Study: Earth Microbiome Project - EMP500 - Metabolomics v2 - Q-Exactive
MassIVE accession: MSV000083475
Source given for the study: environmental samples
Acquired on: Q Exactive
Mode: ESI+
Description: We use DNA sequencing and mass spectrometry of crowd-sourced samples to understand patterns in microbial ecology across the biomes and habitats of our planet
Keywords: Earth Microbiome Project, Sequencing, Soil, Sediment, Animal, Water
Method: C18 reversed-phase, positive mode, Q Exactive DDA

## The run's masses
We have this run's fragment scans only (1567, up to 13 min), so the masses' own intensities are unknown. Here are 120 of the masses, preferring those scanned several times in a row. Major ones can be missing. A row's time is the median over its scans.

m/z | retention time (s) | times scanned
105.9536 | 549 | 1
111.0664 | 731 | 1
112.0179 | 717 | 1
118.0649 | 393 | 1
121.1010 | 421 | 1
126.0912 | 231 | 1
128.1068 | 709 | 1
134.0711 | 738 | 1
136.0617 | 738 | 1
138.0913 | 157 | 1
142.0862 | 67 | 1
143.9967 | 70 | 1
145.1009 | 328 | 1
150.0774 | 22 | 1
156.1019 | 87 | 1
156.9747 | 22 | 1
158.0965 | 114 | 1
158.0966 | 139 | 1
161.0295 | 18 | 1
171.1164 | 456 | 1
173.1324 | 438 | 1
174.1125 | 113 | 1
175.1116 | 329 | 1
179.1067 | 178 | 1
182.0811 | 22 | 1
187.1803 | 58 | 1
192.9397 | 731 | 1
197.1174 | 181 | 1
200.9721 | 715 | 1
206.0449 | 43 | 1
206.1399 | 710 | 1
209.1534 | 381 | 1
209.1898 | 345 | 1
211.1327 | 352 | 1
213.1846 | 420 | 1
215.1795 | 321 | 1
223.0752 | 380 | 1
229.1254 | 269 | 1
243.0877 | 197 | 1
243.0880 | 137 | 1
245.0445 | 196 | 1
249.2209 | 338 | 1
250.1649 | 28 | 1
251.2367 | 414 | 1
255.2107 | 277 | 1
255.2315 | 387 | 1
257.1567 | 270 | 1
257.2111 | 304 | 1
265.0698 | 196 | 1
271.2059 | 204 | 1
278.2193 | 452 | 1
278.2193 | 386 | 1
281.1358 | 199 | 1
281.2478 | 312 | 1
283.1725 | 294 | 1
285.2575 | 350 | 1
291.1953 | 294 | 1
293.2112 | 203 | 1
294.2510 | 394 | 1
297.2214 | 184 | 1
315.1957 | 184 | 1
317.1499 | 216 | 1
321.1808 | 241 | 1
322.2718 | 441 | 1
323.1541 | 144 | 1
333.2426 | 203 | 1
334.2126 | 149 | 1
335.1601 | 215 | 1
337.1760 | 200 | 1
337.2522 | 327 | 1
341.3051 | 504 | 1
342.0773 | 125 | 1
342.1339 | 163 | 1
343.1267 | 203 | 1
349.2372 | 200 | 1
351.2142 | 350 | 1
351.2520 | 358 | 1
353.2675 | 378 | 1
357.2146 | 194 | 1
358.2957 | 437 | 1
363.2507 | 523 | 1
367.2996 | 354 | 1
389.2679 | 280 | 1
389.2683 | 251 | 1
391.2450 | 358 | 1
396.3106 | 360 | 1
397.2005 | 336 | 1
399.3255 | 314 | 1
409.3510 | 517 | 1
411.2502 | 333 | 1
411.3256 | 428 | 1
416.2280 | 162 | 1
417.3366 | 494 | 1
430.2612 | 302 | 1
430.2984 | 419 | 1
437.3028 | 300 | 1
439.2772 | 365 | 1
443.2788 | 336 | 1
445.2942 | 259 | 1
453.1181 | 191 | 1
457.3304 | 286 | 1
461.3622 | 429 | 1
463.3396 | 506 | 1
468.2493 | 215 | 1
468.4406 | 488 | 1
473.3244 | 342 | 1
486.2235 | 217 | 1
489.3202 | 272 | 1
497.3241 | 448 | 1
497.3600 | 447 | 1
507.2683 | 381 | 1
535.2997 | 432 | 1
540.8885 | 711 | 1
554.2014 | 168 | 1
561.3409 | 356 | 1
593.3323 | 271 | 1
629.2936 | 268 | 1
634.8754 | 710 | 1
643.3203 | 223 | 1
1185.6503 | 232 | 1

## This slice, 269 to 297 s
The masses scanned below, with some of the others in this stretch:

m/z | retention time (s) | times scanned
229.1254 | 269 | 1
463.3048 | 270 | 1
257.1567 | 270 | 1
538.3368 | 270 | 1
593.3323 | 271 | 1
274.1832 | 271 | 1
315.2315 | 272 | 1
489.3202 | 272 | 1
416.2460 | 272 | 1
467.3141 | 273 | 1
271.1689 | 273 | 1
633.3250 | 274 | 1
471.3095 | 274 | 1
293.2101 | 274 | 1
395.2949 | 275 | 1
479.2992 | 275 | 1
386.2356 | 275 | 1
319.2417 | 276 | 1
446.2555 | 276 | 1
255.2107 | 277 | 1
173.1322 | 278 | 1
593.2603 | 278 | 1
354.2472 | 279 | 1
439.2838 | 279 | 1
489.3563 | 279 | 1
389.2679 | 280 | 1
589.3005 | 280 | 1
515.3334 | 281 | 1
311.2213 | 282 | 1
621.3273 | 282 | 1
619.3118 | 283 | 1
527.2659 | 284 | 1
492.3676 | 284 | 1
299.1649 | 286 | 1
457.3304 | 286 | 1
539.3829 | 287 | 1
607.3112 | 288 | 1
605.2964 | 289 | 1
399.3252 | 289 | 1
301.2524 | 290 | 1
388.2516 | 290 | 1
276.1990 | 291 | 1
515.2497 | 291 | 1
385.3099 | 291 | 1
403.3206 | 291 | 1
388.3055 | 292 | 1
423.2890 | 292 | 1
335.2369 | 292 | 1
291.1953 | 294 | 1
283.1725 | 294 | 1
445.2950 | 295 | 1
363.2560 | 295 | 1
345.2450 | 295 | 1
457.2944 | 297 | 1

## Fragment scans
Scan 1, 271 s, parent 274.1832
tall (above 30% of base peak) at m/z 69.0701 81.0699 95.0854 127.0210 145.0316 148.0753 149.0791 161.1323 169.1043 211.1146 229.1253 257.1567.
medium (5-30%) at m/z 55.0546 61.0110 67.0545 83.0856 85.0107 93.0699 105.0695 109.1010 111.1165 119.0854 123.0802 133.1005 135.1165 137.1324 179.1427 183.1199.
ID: Ion formula C14H28NO2S+; adduct and structure open. (p = 0.93)

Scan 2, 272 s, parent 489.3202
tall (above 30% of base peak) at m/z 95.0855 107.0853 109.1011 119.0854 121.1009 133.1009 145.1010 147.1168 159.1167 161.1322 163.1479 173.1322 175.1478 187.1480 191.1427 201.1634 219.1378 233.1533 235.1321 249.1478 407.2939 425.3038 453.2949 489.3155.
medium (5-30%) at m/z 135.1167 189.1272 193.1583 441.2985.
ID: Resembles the [M+H-H2O]+ spectrum of Arjungenin (CC1(C)CCC2(C(=O)O)CCC3(C)C(=CCC4C5(C)CC(O)C(O)C(C)(CO)C5CCC43C)C2C1O, m/z 487.3418); the precursor differs by +O -CH2. That gives C29H45O6+. The link is tentative.

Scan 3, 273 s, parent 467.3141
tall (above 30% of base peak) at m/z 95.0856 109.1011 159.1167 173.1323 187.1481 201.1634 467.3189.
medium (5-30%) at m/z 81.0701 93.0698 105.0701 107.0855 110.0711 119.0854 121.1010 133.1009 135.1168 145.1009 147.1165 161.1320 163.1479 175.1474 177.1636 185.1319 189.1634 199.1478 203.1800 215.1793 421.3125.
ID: Level 3: related to the [M+H-H2O]+ ion of Asiatic Acid, CC1CCC2(C(=O)O)CCC3(C)C(=CCC4C5(C)CC(O)C(O)C(C)(CO)C5CCC43C)C2C1C, with -H4 (-4.0313 Da). That gives C30H43O4+. Treat the relationship as a lead only.

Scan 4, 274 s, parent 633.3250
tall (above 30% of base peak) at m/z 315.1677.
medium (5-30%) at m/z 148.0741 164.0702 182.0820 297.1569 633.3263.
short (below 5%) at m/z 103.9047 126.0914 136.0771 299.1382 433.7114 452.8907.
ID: Ion C33H46N4NaO7+, likely [M+Na]+ of C33H46N4O7; structure open. (p = 0.78) Likely class: Tetrapyrroles and derivatives. Another ion of the same compound would help confirm this.

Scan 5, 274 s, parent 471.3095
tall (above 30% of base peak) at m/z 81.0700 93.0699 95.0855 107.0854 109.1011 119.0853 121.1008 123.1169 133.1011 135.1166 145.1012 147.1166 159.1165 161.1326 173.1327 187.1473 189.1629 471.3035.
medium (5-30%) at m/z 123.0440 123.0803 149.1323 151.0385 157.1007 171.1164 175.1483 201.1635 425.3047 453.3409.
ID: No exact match. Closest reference: a known compound, CC1(C(=O)O)CCC2(C)CCC3(C)C(=C2C1)CC(=O)C1C2(C)CCC(=O)C(C)(C)C2CCC13C ([M+H]+ 469.3312), shifted by +1.9793 (+O -CH2). That gives C29H42O5 ([M+H]+). The link is tentative.

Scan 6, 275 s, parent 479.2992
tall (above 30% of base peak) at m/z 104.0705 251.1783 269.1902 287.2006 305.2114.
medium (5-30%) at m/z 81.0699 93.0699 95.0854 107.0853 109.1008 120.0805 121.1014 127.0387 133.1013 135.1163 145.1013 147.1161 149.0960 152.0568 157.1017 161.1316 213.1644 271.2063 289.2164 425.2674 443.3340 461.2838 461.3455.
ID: Losses from the precursor: 3 H2O to 425.2674. Fragments with one fitting formula: 145.1013 C11H13+, 104.0705 C4H10NO2+, 95.0854 C7H11+, 93.0699 C7H9+, 81.0699 C6H9+.

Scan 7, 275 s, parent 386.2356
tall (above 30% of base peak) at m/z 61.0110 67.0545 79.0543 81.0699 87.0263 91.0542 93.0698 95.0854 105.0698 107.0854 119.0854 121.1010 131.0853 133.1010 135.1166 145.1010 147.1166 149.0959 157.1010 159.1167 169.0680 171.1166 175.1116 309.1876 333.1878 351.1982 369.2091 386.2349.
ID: Ion formula C20H36NO4S+; adduct and structure open. (p = 0.92)

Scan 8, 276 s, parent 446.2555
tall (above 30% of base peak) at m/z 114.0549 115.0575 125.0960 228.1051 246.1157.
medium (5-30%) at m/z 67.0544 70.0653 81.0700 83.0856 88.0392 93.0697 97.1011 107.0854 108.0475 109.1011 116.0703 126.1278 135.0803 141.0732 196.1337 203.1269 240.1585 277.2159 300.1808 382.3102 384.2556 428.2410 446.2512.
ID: Fragments with one fitting formula: 125.0960 C8H13O+, 116.0703 C5H10NO2+, 114.0549 C5H8NO2+, 97.1011 C7H13+, 88.0392 C3H6NO2+. Tentative formulas, best first: C22H40NO6S+, score 0.48.

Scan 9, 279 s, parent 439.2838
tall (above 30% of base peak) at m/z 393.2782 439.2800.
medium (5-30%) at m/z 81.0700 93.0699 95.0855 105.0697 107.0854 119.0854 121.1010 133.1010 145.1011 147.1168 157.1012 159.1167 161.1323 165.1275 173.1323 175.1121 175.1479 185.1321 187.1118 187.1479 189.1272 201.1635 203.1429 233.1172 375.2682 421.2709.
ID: Ion formula C28H39O4+; adduct and structure open. (p = 0.98)

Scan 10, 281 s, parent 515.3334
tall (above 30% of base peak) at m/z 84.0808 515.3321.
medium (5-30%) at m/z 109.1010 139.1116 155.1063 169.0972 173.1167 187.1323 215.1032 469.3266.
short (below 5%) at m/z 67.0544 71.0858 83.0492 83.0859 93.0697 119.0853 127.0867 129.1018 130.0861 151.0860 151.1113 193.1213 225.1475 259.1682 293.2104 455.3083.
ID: Fragments with one fitting formula: 173.1167 C9H17O3+, 169.0972 C8H13N2O2+, 139.1116 C9H15O+, 109.1010 C8H13+, 84.0808 C5H10N+. Tentative formulas, best first: C27H43N6O4+, score 0.43.

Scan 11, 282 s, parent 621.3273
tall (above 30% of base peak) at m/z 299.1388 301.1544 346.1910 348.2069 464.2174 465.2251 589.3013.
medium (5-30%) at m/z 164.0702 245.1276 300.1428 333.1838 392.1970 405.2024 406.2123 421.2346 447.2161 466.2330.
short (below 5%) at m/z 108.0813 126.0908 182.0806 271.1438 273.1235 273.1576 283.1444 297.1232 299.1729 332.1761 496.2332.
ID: Losses from the precursor: CH4O to 589.3013. Ion C34H45N4O7+, likely [M+H]+ of C34H44N4O7; structure open. (p = 0.74)

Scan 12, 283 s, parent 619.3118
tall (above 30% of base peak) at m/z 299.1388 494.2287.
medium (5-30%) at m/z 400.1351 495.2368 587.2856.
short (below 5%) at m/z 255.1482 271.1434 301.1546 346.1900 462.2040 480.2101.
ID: Ion C34H43N4O7+, likely [M+H]+ of C34H42N4O7; structure open. (p = 0.96). Likely class: Tetrapyrroles and derivatives.
Chance of each structure for C34H42N4O7 [M+H]+: CCC1=C(C)C(C=c2[nH]c(=Cc3[nH]c(C=C4NC(=O)C(C)C4C(C)OC)c(C)c3CCC(=O)O)c(CCC(=O)O)c2C)=NC1=O 0.40; other 0.60

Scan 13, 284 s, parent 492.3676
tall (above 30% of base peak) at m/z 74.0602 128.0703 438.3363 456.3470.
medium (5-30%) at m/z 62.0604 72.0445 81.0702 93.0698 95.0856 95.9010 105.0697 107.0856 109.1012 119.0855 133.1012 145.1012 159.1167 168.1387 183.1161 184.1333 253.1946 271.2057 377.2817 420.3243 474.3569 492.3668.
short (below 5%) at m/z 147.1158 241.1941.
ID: Ion formula C29H50NO5+; adduct and structure open. (p = 0.99) Likely class: Steroids and steroid derivatives.

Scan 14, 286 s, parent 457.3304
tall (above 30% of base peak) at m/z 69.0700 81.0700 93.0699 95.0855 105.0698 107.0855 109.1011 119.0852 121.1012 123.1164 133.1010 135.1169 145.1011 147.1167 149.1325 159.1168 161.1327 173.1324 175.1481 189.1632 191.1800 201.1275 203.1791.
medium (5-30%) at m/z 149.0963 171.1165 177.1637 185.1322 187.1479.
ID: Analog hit: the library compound | CC(=CCCC(C)C1CCC2(C)C3=CCC4C(C)(C)C(=O)CCC4(C)C3CCC12C)C(=O)O | [M+H]+ | delta +1.9793 | +O -CH2. So [M+H]+ of C29H44O4. Treat the relationship as a lead only.

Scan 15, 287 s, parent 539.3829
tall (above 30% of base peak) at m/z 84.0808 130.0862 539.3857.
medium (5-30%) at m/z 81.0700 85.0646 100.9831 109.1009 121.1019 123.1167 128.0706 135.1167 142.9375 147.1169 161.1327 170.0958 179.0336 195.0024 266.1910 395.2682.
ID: Fragments with one fitting formula: 147.1169 C11H15+, 130.0862 C6H12NO2+, 128.0706 C6H10NO2+, 85.0646 C5H9O+, 84.0808 C5H10N+. Tentative formulas, best first: C33H51N2O4+, score 0.21.

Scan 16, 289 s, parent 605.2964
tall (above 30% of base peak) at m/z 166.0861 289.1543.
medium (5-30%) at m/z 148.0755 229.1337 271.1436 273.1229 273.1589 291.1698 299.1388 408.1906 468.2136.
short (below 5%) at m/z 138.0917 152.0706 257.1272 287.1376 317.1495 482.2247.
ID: Ion C33H41N4O7+, likely [M+H]+ of C33H40N4O7; structure open. (p = 0.72) Likely class: Tetrapyrroles and derivatives.

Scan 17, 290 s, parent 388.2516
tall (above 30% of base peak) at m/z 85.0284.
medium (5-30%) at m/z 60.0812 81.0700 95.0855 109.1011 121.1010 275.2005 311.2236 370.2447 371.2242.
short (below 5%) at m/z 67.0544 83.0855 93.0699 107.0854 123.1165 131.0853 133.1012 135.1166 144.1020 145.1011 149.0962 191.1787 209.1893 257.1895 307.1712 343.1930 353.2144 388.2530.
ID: Best ion formula, uncertain: C20H38NO4S+. Another ion of the same compound would help confirm this. (p = 0.79)

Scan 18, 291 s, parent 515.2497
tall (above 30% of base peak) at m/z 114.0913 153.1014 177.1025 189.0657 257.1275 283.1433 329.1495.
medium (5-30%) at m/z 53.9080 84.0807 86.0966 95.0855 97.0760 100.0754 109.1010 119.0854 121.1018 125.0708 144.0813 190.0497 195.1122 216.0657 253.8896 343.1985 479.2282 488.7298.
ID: Losses from the precursor: 2 H2O to 479.2282. Fragments with one fitting formula: 125.0708 C6H9N2O+, 119.0854 C9H11+, 114.0913 C6H12NO+, 95.0855 C7H11+, 84.0807 C5H10N+.

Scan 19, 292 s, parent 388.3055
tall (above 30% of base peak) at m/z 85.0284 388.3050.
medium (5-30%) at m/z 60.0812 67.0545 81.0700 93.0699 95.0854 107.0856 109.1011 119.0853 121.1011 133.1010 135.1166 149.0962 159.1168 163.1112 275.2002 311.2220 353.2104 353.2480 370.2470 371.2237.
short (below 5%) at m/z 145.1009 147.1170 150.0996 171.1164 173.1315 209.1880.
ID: CAR 14:0;O, C21H41NO5, [M+H]+; acylcarnitine by its class-specific fragments.

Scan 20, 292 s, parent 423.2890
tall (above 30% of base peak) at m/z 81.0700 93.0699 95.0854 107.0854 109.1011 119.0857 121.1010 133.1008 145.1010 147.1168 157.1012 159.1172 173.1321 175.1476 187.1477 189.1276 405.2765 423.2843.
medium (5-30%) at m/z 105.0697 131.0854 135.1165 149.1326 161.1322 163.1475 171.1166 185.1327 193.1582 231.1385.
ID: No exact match. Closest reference: enoxolone, CC1(C(=O)O)CCC2(C)CCC3(C)C(=CC(=O)C4C5(C)CCC(O)C(C)(C)C5CCC43C)C2C1 ([M+H-H2O]+ 453.3363), shifted by -30.0470 (-C2H6). That gives C28H39O3+. The formula is firmer than the structure.

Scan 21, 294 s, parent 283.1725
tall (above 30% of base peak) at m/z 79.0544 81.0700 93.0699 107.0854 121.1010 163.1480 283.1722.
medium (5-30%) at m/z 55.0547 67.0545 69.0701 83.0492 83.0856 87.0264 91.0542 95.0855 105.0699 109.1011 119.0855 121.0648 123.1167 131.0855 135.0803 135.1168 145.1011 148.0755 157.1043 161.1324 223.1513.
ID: Ion formula C16H27O2S+; adduct and structure open. Another ion of the same compound would help confirm this. (p = 0.92)

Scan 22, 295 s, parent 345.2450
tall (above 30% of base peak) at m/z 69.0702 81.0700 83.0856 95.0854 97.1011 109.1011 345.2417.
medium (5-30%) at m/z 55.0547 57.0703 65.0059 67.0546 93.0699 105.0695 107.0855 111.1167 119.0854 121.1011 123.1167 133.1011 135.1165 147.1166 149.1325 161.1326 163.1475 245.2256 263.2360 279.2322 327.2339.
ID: Losses from the precursor: H2O to 327.2339. Fragments with one fitting formula: 97.1011 C7H13+, 95.0854 C7H11+, 83.0856 C6H11+, 81.0700 C6H9+, 69.0702 C5H9+. Tentative formulas, best first: C19H37O3S+, score 0.45.

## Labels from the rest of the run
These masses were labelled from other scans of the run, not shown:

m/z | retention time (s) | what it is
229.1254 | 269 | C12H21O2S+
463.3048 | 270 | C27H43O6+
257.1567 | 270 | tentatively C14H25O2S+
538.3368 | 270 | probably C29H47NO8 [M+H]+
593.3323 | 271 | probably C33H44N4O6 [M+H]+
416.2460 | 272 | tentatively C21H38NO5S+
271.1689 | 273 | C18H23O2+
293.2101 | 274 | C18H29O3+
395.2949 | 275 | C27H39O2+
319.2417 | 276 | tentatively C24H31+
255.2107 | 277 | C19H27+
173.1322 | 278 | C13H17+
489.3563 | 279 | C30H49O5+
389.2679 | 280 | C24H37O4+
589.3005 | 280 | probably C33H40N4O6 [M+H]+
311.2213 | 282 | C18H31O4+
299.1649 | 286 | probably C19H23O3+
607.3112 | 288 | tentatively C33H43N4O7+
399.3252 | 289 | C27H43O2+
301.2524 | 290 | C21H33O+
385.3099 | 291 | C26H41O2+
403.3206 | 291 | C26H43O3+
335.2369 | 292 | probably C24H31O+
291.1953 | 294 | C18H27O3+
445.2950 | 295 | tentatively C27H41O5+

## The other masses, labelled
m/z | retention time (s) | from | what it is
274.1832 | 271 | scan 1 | C14H28NO2S+
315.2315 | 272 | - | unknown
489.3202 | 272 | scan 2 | C29H45O6+
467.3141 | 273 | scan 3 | C30H43O4+
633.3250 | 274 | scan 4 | probably C33H46N4O7 [M+Na]+
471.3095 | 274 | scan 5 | probably C29H42O5 [M+H]+
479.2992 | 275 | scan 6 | unknown
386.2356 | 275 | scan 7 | C20H36NO4S+
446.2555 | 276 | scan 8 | unknown
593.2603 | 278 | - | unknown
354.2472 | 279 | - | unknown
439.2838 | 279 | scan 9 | C28H39O4+
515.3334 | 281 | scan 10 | unknown
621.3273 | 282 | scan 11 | probably C34H44N4O7 [M+H]+
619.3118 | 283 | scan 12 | probably C34H42N4O7 [M+H]+
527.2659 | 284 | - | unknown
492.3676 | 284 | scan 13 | C29H50NO5+
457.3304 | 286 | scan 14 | probably C29H44O4 [M+H]+
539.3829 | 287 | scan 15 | unknown
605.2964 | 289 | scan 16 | probably C33H40N4O7 [M+H]+
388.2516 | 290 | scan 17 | tentatively C20H38NO4S+
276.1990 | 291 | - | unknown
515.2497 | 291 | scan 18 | unknown
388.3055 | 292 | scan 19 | CAR 14:0;O, C21H41NO5 [M+H]+
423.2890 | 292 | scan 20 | C28H39O3+
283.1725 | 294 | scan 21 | probably C16H27O2S+
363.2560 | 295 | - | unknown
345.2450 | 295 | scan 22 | unknown
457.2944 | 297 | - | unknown